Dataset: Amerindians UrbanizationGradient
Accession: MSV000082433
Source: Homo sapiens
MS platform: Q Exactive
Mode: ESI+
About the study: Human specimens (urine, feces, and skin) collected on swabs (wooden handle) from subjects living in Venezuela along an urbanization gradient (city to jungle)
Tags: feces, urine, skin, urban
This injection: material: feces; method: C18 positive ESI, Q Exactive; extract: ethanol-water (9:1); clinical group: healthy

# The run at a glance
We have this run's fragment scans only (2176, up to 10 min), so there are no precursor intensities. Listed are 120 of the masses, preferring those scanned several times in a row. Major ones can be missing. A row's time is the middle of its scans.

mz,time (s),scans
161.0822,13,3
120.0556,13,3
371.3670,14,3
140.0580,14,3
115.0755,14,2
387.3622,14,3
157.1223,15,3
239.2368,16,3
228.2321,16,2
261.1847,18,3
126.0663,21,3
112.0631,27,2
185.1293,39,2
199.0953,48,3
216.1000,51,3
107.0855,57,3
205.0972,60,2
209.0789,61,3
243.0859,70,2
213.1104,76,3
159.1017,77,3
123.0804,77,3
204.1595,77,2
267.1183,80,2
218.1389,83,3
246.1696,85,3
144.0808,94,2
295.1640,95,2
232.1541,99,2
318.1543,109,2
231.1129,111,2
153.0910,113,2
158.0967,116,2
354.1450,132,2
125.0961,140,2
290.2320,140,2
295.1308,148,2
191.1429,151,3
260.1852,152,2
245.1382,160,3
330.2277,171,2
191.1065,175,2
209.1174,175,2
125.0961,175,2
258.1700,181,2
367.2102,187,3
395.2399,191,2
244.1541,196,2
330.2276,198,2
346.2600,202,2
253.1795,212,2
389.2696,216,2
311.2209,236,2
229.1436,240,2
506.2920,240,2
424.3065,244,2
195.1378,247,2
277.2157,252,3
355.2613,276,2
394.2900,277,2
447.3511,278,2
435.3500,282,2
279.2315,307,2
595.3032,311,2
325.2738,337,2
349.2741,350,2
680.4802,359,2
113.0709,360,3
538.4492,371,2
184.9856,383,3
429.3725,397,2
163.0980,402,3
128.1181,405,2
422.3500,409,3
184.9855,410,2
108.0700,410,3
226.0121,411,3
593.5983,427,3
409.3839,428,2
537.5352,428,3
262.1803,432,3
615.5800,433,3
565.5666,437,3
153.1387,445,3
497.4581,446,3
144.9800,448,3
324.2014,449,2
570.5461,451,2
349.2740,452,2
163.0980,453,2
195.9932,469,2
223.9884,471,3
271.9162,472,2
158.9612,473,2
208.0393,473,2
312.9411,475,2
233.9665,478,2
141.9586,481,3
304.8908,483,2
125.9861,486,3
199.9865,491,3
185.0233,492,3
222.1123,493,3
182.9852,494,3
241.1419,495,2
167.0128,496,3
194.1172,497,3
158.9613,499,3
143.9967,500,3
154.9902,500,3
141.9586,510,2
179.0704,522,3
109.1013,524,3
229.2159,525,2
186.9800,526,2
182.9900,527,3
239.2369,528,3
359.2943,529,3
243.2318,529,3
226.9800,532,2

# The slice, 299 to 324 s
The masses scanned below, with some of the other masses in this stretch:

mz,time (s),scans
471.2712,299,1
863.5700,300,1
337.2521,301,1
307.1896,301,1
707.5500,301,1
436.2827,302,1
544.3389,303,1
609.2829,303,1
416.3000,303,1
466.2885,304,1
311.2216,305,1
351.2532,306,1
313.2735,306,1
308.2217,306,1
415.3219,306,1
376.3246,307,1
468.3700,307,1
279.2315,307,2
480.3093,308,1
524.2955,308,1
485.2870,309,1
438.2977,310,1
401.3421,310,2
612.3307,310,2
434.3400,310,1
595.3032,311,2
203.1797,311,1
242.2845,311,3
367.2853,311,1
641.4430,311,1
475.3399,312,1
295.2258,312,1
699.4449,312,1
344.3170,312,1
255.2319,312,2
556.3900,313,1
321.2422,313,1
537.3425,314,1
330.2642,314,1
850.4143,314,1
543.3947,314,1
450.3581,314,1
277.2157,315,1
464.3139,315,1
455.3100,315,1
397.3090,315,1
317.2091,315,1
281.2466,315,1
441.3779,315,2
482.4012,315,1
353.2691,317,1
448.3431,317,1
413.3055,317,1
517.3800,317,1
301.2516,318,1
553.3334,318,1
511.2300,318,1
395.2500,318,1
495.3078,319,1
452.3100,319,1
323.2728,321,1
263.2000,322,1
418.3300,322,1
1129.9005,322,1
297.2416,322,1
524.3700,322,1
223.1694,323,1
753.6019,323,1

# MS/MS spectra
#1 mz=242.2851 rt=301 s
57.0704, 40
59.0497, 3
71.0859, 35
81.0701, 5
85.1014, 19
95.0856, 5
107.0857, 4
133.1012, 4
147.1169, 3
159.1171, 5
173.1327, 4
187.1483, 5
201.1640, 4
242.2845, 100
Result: Ion formula C16H36N+; adduct and structure open. Estimated probability 1.00. Class: Organonitrogen compounds.
Peak assignments:
57.0704 C4H9+ (loss of C12H27N)
71.0859 C5H11+ (loss of C11H25N)
85.1014 C6H13+ (loss of C10H23N)
242.2845 C16H36N+ (precursor)

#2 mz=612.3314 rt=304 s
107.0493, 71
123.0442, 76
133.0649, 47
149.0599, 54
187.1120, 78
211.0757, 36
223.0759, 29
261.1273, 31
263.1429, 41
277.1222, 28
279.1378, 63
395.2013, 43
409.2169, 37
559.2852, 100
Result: Likely formula C38H42O6 ([M+NH4]+, ion C38H46NO6+). Estimated probability 0.96.
Peak assignments:
107.0493 C7H7O+
123.0442 C7H7O2+
133.0649 C9H9O+
149.0599 C9H9O2+
187.1120 C13H15O+
211.0757 C14H11O2+
223.0759 C15H11O2+
261.1273 C19H17O+
263.1429 C19H19O+
277.1222 C19H17O2+
279.1378 C19H19O2+
395.2013 C28H27O2+
409.2169 C29H29O2+
559.2852 C38H39O4+ (loss of 2 H2O + NH3)

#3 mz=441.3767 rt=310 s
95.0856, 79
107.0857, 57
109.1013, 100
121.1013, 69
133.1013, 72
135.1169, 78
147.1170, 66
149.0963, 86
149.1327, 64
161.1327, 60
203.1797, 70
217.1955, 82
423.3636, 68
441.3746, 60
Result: Low-mass fragments fit 161.1327 C12H17+, 149.1327 C11H17+, 147.1170 C11H15+, 109.1013 C8H13+, 107.0857 C8H11+, 95.0856 C7H11+. No formula scored well. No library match.

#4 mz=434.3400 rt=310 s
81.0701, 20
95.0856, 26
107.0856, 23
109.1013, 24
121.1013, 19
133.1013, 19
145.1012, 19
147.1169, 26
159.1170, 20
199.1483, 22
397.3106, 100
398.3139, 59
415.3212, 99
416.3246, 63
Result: Low-mass fragments fit 159.1170 C12H15+, 147.1169 C11H15+, 145.1012 C11H13+, 109.1013 C8H13+, 107.0856 C8H11+, 95.0856 C7H11+, 81.0701 C6H9+. No formula scored well. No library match.

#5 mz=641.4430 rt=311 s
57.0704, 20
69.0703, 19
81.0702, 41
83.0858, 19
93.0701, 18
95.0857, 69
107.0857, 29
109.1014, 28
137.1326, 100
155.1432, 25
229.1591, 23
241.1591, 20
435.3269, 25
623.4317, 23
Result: Best ion formula, uncertain: C39H61O7+. Another ion of the same compound would help confirm this. Estimated probability 0.85.
Peak assignments:
57.0704 C4H9+
69.0703 C5H9+
81.0702 C6H9+
83.0858 C6H11+
93.0701 C7H9+
95.0857 C7H11+
107.0857 C8H11+
109.1014 C8H13+
137.1326 C10H17+
155.1432 C10H19O+
229.1591 C16H21O+
241.1591 C17H21O+
435.3269 C30H43O2+
623.4317 C39H59O6+ (loss of H2O)

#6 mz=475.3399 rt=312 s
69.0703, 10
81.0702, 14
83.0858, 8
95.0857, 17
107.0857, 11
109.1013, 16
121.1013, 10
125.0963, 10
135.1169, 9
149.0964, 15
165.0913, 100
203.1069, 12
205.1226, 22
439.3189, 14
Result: Ion formula C29H47O5+; adduct and structure open. Estimated probability 0.96. Class: Prenol lipids.
Peak assignments:
69.0703 C5H9+
81.0702 C6H9+
83.0858 C6H11+
95.0857 C7H11+
107.0857 C8H11+
109.1013 C8H13+
149.0964 C10H13O+
165.0913 C10H13O2+
203.1069 C13H15O2+
205.1226 C13H17O2+
439.3189 C29H43O3+ (loss of 2 H2O)

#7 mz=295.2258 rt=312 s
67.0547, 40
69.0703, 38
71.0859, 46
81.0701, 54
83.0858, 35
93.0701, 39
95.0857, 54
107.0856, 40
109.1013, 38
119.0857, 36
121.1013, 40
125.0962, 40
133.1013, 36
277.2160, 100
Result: Ion formula C18H31O3+; adduct and structure open. Estimated probability 1.00.
Peak assignments:
67.0547 C5H7+
69.0703 C5H9+
71.0859 C5H11+
81.0701 C6H9+
83.0858 C6H11+
93.0701 C7H9+
95.0857 C7H11+
107.0856 C8H11+ (loss of C10H20O3)
109.1013 C8H13+ (loss of C10H18O3)
119.0857 C9H11+ (loss of C9H20O3)
277.2160 C18H29O2+ (loss of H2O)

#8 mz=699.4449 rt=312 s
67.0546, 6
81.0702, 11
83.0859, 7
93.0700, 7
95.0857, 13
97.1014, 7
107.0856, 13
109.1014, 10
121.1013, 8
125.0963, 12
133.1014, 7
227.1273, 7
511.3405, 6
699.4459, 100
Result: Low-mass fragments fit 109.1014 C8H13+, 107.0856 C8H11+, 97.1014 C7H13+, 95.0857 C7H11+, 93.0700 C7H9+, 83.0859 C6H11+, 81.0702 C6H9+, 67.0546 C5H7+. Candidate ion formulas, none certain: C41H63O9+, score 0.13. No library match.

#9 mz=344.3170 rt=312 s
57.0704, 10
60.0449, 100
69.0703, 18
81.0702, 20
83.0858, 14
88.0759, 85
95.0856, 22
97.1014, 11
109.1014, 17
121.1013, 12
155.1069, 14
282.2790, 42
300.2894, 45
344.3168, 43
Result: Likely formula C20H41NO3 ([M+H]+, ion C20H42NO3+). Estimated probability 0.70.
Peak assignments:
57.0704 C4H9+
60.0449 C2H6NO+
69.0703 C5H9+
81.0702 C6H9+
83.0858 C6H11+
88.0759 C4H10NO+
95.0856 C7H11+
97.1014 C7H13+
109.1014 C8H13+
155.1069 C9H15O2+
282.2790 C18H36NO+ (loss of C2H6O2)
300.2894 C18H38NO2+ (loss of C2H4O)
344.3168 C20H42NO3+ (precursor)

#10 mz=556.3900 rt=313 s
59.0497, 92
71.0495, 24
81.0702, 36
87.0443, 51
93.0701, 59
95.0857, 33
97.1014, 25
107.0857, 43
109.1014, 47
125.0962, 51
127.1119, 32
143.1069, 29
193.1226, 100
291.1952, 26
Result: Low-mass fragments fit 109.1014 C8H13+, 107.0857 C8H11+, 97.1014 C7H13+, 95.0857 C7H11+, 93.0701 C7H9+, 87.0443 C4H7O2+, 81.0702 C6H9+, 59.0497 C3H7O+. No formula scored well. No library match.

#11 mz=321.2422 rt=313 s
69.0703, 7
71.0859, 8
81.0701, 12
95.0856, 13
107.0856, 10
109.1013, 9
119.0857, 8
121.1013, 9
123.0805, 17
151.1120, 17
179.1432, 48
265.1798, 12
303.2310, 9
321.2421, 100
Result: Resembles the [M+H]+ spectrum of FA 18:3;O (m/z 295.2268); the precursor differs by +C2H2. Formula C20H32O3, [M+H]+. Treat the relationship as a lead only.
Peak assignments:
69.0703 C5H9+
71.0859 C5H11+
81.0701 C6H9+
95.0856 C7H11+
107.0856 C8H11+
109.1013 C8H13+
119.0857 C9H11+
123.0805 C8H11O+ (loss of C12H22O2)
151.1120 C10H15O+ (loss of C10H18O2)
179.1432 C12H19O+ (loss of C8H14O2)
303.2310 C20H31O2+ (loss of H2O)
321.2421 C20H33O3+ (precursor)

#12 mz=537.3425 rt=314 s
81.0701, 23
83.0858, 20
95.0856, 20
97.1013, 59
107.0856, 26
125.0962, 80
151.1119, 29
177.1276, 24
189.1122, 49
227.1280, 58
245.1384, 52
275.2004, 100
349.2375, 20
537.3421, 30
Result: Candidate ion formulas, none certain: C30H49O8+, score 0.81. The first would be C30H48O8 as [M+H]+. Under C30H49O8+: fragment formulas: 349.2375 C21H33O4+, 275.2004 C18H27O2+, 245.1384 C12H21O5+, 227.1280 C12H19O4+, 189.1122 C9H17O4+, 177.1276 C12H17O+, 151.1119 C10H15O+, 107.0856 C8H11+, 97.1013 C7H13+, 95.0856 C7H11+, 83.0858 C6H11+, 81.0701 C6H9+. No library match.

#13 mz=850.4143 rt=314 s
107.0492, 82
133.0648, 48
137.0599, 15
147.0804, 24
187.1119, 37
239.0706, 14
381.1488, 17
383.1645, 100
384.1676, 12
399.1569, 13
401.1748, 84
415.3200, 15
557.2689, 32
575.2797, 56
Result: No formula scored well. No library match.

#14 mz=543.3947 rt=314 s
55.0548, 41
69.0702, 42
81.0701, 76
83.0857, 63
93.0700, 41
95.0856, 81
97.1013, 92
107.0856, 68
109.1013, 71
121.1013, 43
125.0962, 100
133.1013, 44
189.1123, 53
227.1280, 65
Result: Low-mass fragments fit 109.1013 C8H13+, 107.0856 C8H11+, 97.1013 C7H13+, 95.0856 C7H11+, 93.0700 C7H9+, 83.0857 C6H11+, 81.0701 C6H9+, 69.0702 C5H9+, 55.0548 C4H7+. No formula scored well. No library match.

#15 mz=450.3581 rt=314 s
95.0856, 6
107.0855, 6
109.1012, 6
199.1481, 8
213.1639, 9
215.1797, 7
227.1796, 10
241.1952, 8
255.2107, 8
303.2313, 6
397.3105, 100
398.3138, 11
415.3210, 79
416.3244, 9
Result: Likely formula C27H44O4 ([M+NH4]+, ion C27H48NO4+). Estimated probability 0.89. Class: Steroids and steroid derivatives.
Possible structures for C27H44O4 [M+NH4]+ (probability):
17% 3beta,7alpha-Dihydroxy-5-cholestenoate, CC(CCCC(C)C1CCC2C3C(O)C=C4CC(O)CCC4(C)C3CCC12C)C(=O)O
3% CC(CCCC(C)C1CCC2C3=CCC4CC(O)CCC4(C)C3CC(O)C21C)C(=O)O (in silico)
80% other
Peak assignments:
95.0856 C7H11+
107.0855 C8H11+
109.1012 C8H13+
199.1481 C15H19+
213.1639 C16H21+
215.1797 C16H23+
227.1796 C17H23+
241.1952 C18H25+
303.2313 C20H31O2+ (loss of C7H17NO2)
397.3105 C27H41O2+ (loss of 2 H2O + NH3)
415.3210 C27H43O3+ (loss of H2O + NH3)

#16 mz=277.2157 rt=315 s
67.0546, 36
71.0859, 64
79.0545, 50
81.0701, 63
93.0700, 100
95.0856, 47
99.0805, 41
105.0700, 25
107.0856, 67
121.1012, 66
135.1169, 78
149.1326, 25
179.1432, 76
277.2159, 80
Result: Ion formula C18H29O2+; adduct and structure open. Estimated probability 1.00.
Peak assignments:
67.0546 C5H7+
71.0859 C5H11+
79.0545 C6H7+ (loss of C12H22O2)
81.0701 C6H9+ (loss of C12H20O2)
93.0700 C7H9+ (loss of C11H20O2)
95.0856 C7H11+ (loss of C11H18O2)
99.0805 C6H11O+ (loss of C12H18O)
105.0700 C8H9+ (loss of C10H20O2)
107.0856 C8H11+ (loss of C10H18O2)
149.1326 C11H17+ (loss of C7H12O2)
179.1432 C12H19O+ (loss of C6H10O)
277.2159 C18H29O2+ (precursor)

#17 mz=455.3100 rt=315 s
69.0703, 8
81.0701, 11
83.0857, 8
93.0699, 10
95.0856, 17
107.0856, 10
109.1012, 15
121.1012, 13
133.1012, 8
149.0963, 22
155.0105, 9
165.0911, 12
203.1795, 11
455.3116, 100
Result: Elutes with scan 15, and together they fit one molecule, C27H44O4, as [M+NH4]+ there and [M+Na]+ here. The ion is then C27H44NaO4+.
Peak assignments:
69.0703 C5H9+
81.0701 C6H9+
83.0857 C6H11+
93.0699 C7H9+
95.0856 C7H11+
107.0856 C8H11+
109.1012 C8H13+
149.0963 C10H13O+
165.0911 C10H13O2+
203.1795 C15H23+
455.3116 C27H44NaO4+ (precursor)

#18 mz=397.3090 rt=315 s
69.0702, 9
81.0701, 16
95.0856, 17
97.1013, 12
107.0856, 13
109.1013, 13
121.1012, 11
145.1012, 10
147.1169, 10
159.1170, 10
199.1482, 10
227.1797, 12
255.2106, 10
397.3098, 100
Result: Comes out with scan 15, and the two masses fit one molecule, C27H44O4, as [M+NH4]+ there and [M+H-2H2O]+ here. So this ion is probably C27H41O2+.
Peak assignments:
69.0702 C5H9+
81.0701 C6H9+
95.0856 C7H11+
97.1013 C7H13+
107.0856 C8H11+
109.1013 C8H13+
145.1012 C11H13+
147.1169 C11H15+
159.1170 C12H15+
199.1482 C15H19+ (loss of C12H22O2)
227.1797 C17H23+ (loss of C10H18O2)
255.2106 C19H27+ (loss of C8H14O2)
397.3098 C27H41O2+ (precursor)

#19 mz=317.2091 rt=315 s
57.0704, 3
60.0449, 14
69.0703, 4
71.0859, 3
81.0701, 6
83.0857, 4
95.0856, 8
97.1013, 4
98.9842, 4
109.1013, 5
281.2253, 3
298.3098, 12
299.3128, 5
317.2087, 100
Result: Best ion formula, uncertain: C18H30NaO3+. Estimated probability 0.59.
Peak assignments:
57.0704 C4H9+
69.0703 C5H9+
71.0859 C5H11+
81.0701 C6H9+
83.0857 C6H11+
95.0856 C7H11+
97.1013 C7H13+
109.1013 C8H13+
317.2087 C18H30NaO3+ (precursor)

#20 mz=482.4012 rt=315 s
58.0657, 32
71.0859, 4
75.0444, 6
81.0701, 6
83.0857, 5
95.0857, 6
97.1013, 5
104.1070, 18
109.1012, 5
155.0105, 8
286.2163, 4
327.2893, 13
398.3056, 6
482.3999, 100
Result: Low-mass fragments fit 109.1012 C8H13+, 104.1070 C5H14NO+, 97.1013 C7H13+, 95.0857 C7H11+, 83.0857 C6H11+, 81.0701 C6H9+, 75.0444 C3H7O2+, 71.0859 C5H11+, 58.0657 C3H8N+. Commonly read as 104.1070 (choline), though other structures fit. No formula scored well. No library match.

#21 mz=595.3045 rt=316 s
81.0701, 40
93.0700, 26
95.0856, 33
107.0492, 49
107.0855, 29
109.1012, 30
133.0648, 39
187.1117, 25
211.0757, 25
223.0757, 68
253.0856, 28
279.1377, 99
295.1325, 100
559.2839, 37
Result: Elutes with scan 2, and together they fit one molecule, C38H42O6, as [M+NH4]+ there and [M+H]+ here. The ion is then C38H43O6+.
Peak assignments:
81.0701 C6H9+
93.0700 C7H9+
95.0856 C7H11+
107.0492 C7H7O+
107.0855 C8H11+
109.1012 C8H13+
133.0648 C9H9O+
187.1117 C13H15O+
211.0757 C14H11O2+
223.0757 C15H11O2+
253.0856 C16H13O3+
279.1377 C19H19O2+
295.1325 C19H19O3+
559.2839 C38H39O4+ (loss of 2 H2O)

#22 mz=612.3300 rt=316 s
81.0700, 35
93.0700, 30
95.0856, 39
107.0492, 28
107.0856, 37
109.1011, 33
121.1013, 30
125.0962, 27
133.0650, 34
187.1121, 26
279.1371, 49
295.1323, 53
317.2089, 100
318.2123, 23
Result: Likely formula C38H42O6 ([M+NH4]+, ion C38H46NO6+). This scan alone may not settle the call. Estimated probability 0.84.
Peak assignments:
81.0700 C6H9+
93.0700 C7H9+
95.0856 C7H11+
107.0492 C7H7O+
107.0856 C8H11+
109.1011 C8H13+
133.0650 C9H9O+
187.1121 C13H15O+
279.1371 C19H19O2+
295.1323 C19H19O3+

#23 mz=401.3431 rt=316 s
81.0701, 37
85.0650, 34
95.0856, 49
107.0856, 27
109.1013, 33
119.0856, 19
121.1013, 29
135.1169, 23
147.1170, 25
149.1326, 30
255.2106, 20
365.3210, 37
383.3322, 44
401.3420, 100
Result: Ion formula C27H45O2+; adduct and structure open. Estimated probability 0.98. Class: Steroids and steroid derivatives.
Possible structures for C27H44O2 [M+H]+ (probability):
8% CC(CCC1OC1(C)C)C1CCC2C3CCC4CC(=O)CCC4(C)C3CCC12C
8% Calcidiol, C=C1CCC(O)CC1=CC=C1CCCC2(C)C1CCC2C(C)CCCC(C)(C)O
3% cholesta-5,7-dien-3beta,25-diol, CC(CCCC(C)(C)O)C1CCC2C3=CC=C4CC(O)CCC4(C)C3CCC21C
81% other
Peak assignments:
81.0701 C6H9+
85.0650 C5H9O+
95.0856 C7H11+
107.0856 C8H11+
109.1013 C8H13+
119.0856 C9H11+
147.1170 C11H15+
149.1326 C11H17+
255.2106 C19H27+ (loss of C8H18O2)
365.3210 C27H41+ (loss of 2 H2O)
383.3322 C27H43O+ (loss of H2O)
401.3420 C27H45O2+ (precursor)

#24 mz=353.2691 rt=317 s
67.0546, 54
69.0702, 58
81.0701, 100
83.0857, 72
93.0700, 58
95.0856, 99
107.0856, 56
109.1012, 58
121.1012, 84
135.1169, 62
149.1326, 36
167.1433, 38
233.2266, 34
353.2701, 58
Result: Tentatively the lipid MG 18:3 (C21H36O4, [M+H]+). Estimated probability 0.55.
Peak assignments:
67.0546 C5H7+
69.0702 C5H9+
81.0701 C6H9+
83.0857 C6H11+
93.0700 C7H9+
95.0856 C7H11+
107.0856 C8H11+
109.1012 C8H13+
149.1326 C11H17+
167.1433 C11H19O+ (loss of C10H18O3)
233.2266 C17H29+ (loss of C4H8O4)
353.2701 C21H37O4+ (precursor)

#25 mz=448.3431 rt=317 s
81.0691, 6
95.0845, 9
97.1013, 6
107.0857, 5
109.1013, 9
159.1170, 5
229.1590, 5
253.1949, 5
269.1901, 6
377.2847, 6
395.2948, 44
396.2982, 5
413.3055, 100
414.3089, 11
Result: Tentatively CC(CCCC(C)C1CCC2C3C(O)CC4=CC(=O)CCC4(C)C3CCC12C)C(=O)O or a related isomer (C27H42O4, [M+NH4]+). Estimated probability 0.58. Class: Steroids and steroid derivatives.
Possible structures for C27H42O4 [M+NH4]+ (probability):
27% CC(CCCC(C)C1CCC2C3C(O)CC4=CC(=O)CCC4(C)C3CCC12C)C(=O)O
73% other
Peak assignments:
81.0691 C6H9+
95.0845 C7H11+
97.1013 C7H13+
107.0857 C8H11+
109.1013 C8H13+
159.1170 C12H15+
229.1590 C16H21O+
377.2847 C27H37O+
395.2948 C27H39O2+ (loss of 2 H2O + NH3)
413.3055 C27H41O3+ (loss of H2O + NH3)

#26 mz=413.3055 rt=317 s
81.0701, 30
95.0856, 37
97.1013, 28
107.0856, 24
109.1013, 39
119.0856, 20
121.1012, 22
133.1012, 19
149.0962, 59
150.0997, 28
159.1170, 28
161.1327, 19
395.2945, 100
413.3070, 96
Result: Elutes with scan 25, and the two masses fit one molecule, C27H42O4, as [M+NH4]+ there and [M+H-H2O]+ here. So this ion is probably C27H41O3+.
Peak assignments:
81.0701 C6H9+
95.0856 C7H11+
97.1013 C7H13+
107.0856 C8H11+
109.1013 C8H13+
119.0856 C9H11+
149.0962 C10H13O+
159.1170 C12H15+
161.1327 C12H17+
395.2945 C27H39O2+ (loss of H2O)
413.3070 C27H41O3+ (precursor)

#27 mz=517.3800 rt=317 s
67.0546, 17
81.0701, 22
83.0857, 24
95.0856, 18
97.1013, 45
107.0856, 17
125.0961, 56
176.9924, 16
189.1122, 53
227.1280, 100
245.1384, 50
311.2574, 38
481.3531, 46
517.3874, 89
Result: Low-mass fragments fit 107.0856 C8H11+, 97.1013 C7H13+, 95.0856 C7H11+, 83.0857 C6H11+, 81.0701 C6H9+, 67.0546 C5H7+. No formula scored well. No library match.

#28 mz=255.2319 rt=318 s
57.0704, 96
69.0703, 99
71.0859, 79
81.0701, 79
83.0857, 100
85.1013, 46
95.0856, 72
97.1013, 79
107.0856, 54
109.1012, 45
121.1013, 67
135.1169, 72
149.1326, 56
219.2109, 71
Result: Ion formula C16H31O2+; adduct and structure open. Estimated probability 1.00. Class: Fatty Acyls.
Peak assignments:
57.0704 C4H9+ (loss of C12H22O2)
69.0703 C5H9+ (loss of C11H22O2)
71.0859 C5H11+ (loss of C11H20O2)
81.0701 C6H9+ (loss of C10H22O2)
83.0857 C6H11+ (loss of C10H20O2)
85.1013 C6H13+ (loss of C10H18O2)
95.0856 C7H11+ (loss of C9H20O2)
97.1013 C7H13+ (loss of C9H18O2)
107.0856 C8H11+
109.1012 C8H13+ (loss of C8H18O2)
219.2109 C16H27+ (loss of 2 H2O)

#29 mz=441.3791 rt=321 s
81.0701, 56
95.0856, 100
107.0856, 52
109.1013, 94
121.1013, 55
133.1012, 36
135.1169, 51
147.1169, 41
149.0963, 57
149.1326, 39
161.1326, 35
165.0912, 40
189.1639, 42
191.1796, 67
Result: Likely CCCCCCCCCCCCCCCCCC(=O)NC(CCCN=C(N)N)C(=O)O or a close isomer (C24H48N4O3, [M+H]+). Estimated probability 0.87. Class: Carboxylic acids and derivatives. This scan alone may not settle the call.
Possible structures for C24H48N4O3 [M+H]+ (probability):
33% CCCCCCCCCCCCCCCCCC(=O)NC(CCCN=C(N)N)C(=O)O
67% other
Peak assignments:
81.0701 C6H9+
95.0856 C7H11+
107.0856 C8H11+
109.1013 C8H13+
147.1169 C11H15+
149.0963 C10H13O+
149.1326 C11H17+
161.1326 C12H17+
165.0912 C10H13O2+
189.1639 C14H21+
191.1796 C14H23+

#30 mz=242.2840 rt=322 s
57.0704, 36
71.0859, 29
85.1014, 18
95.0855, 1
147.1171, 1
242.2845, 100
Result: Ion formula C16H36N+; adduct and structure open. Estimated probability 1.00. Class: Organonitrogen compounds.
Peak assignments:
57.0704 C4H9+ (loss of C12H27N)
71.0859 C5H11+ (loss of C11H25N)
85.1014 C6H13+ (loss of C10H23N)
242.2845 C16H36N+ (precursor)

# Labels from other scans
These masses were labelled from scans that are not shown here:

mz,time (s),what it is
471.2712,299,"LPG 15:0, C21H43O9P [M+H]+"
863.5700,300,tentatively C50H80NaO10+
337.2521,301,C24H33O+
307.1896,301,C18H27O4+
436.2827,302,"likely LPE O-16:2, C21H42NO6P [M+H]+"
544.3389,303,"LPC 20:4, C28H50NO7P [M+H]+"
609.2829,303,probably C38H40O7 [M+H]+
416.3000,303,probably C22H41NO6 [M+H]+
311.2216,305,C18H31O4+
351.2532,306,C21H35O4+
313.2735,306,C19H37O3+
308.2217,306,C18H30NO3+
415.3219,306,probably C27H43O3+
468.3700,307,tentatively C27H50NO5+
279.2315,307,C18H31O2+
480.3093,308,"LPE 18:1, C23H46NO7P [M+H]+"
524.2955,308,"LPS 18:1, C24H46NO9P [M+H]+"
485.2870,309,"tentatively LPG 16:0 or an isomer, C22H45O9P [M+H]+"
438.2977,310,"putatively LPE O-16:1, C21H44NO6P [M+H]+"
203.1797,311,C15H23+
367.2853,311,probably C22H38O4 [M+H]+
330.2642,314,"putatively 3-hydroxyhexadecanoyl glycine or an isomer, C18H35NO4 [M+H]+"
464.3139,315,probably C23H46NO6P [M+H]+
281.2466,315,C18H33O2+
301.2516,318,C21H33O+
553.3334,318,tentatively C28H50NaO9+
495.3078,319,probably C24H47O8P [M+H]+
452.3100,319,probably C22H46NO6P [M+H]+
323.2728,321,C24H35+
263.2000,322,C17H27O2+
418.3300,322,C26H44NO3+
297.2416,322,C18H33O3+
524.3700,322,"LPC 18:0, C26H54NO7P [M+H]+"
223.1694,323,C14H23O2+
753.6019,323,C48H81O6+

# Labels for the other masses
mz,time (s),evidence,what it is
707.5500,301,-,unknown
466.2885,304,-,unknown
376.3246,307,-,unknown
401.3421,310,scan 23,C27H45O2+
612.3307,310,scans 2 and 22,probably C38H42O6 [M+NH4]+
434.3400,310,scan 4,unknown
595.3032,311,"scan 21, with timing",probably [M+H]+ of the molecule that gives 612.3307 (C38H42O6)
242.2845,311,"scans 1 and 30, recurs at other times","C16H36N+ (perhaps background, or a peak's tail)"
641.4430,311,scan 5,tentatively C39H61O7+
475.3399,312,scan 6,C29H47O5+
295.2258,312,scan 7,C18H31O3+
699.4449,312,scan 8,unknown
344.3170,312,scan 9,probably C20H41NO3 [M+H]+
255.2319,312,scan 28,C16H31O2+
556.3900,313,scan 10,unknown
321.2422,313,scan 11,probably C20H32O3 [M+H]+
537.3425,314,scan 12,unknown
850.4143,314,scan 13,unknown
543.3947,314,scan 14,unknown
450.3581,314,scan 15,probably C27H44O4 [M+NH4]+
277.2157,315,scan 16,C18H29O2+
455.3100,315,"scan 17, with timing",probably [M+Na]+ of the molecule that gives 450.3581 (C27H44O4)
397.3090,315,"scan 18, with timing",probably [M+H-2H2O]+ of the molecule that gives 450.3581 (C27H44O4)
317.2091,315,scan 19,tentatively C18H30NaO3+
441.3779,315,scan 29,"likely CCCCCCCCCCCCCCCCCC(=O)NC(CCCN=C(N)N)C(=O)O or an isomer, C24H48N4O3 [M+H]+"
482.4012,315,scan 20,unknown
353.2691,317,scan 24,"tentatively MG 18:3, C21H36O4 [M+H]+"
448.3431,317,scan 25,"tentatively CC(CCCC(C)C1CCC2C3C(O)CC4=CC(=O)CCC4(C)C3CCC12C)C(=O)O or an isomer, C27H42O4 [M+NH4]+"
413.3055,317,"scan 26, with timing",probably [M+H-H2O]+ of the molecule that gives 448.3431 (C27H42O4)
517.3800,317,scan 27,unknown
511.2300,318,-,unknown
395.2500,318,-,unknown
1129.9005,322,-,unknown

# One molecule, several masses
- At 310 s, 2 masses probably come from one molecule, C38H42O6: 612.3307 [M+NH4]+ and 595.3032 [M+H]+.
- At 314 s, 3 masses probably come from one molecule, C27H44O4: 450.3581 [M+NH4]+, 455.3100 [M+Na]+ and 397.3090 [M+H-2H2O]+.
- At 317 s, 2 masses probably come from one molecule, tentatively CC(CCCC(C)C1CCC2C3C(O)CC4=CC(=O)CCC4(C)C3CCC12C)C(=O)O or an isomer (C27H42O4): 448.3431 [M+NH4]+ and 413.3055 [M+H-H2O]+.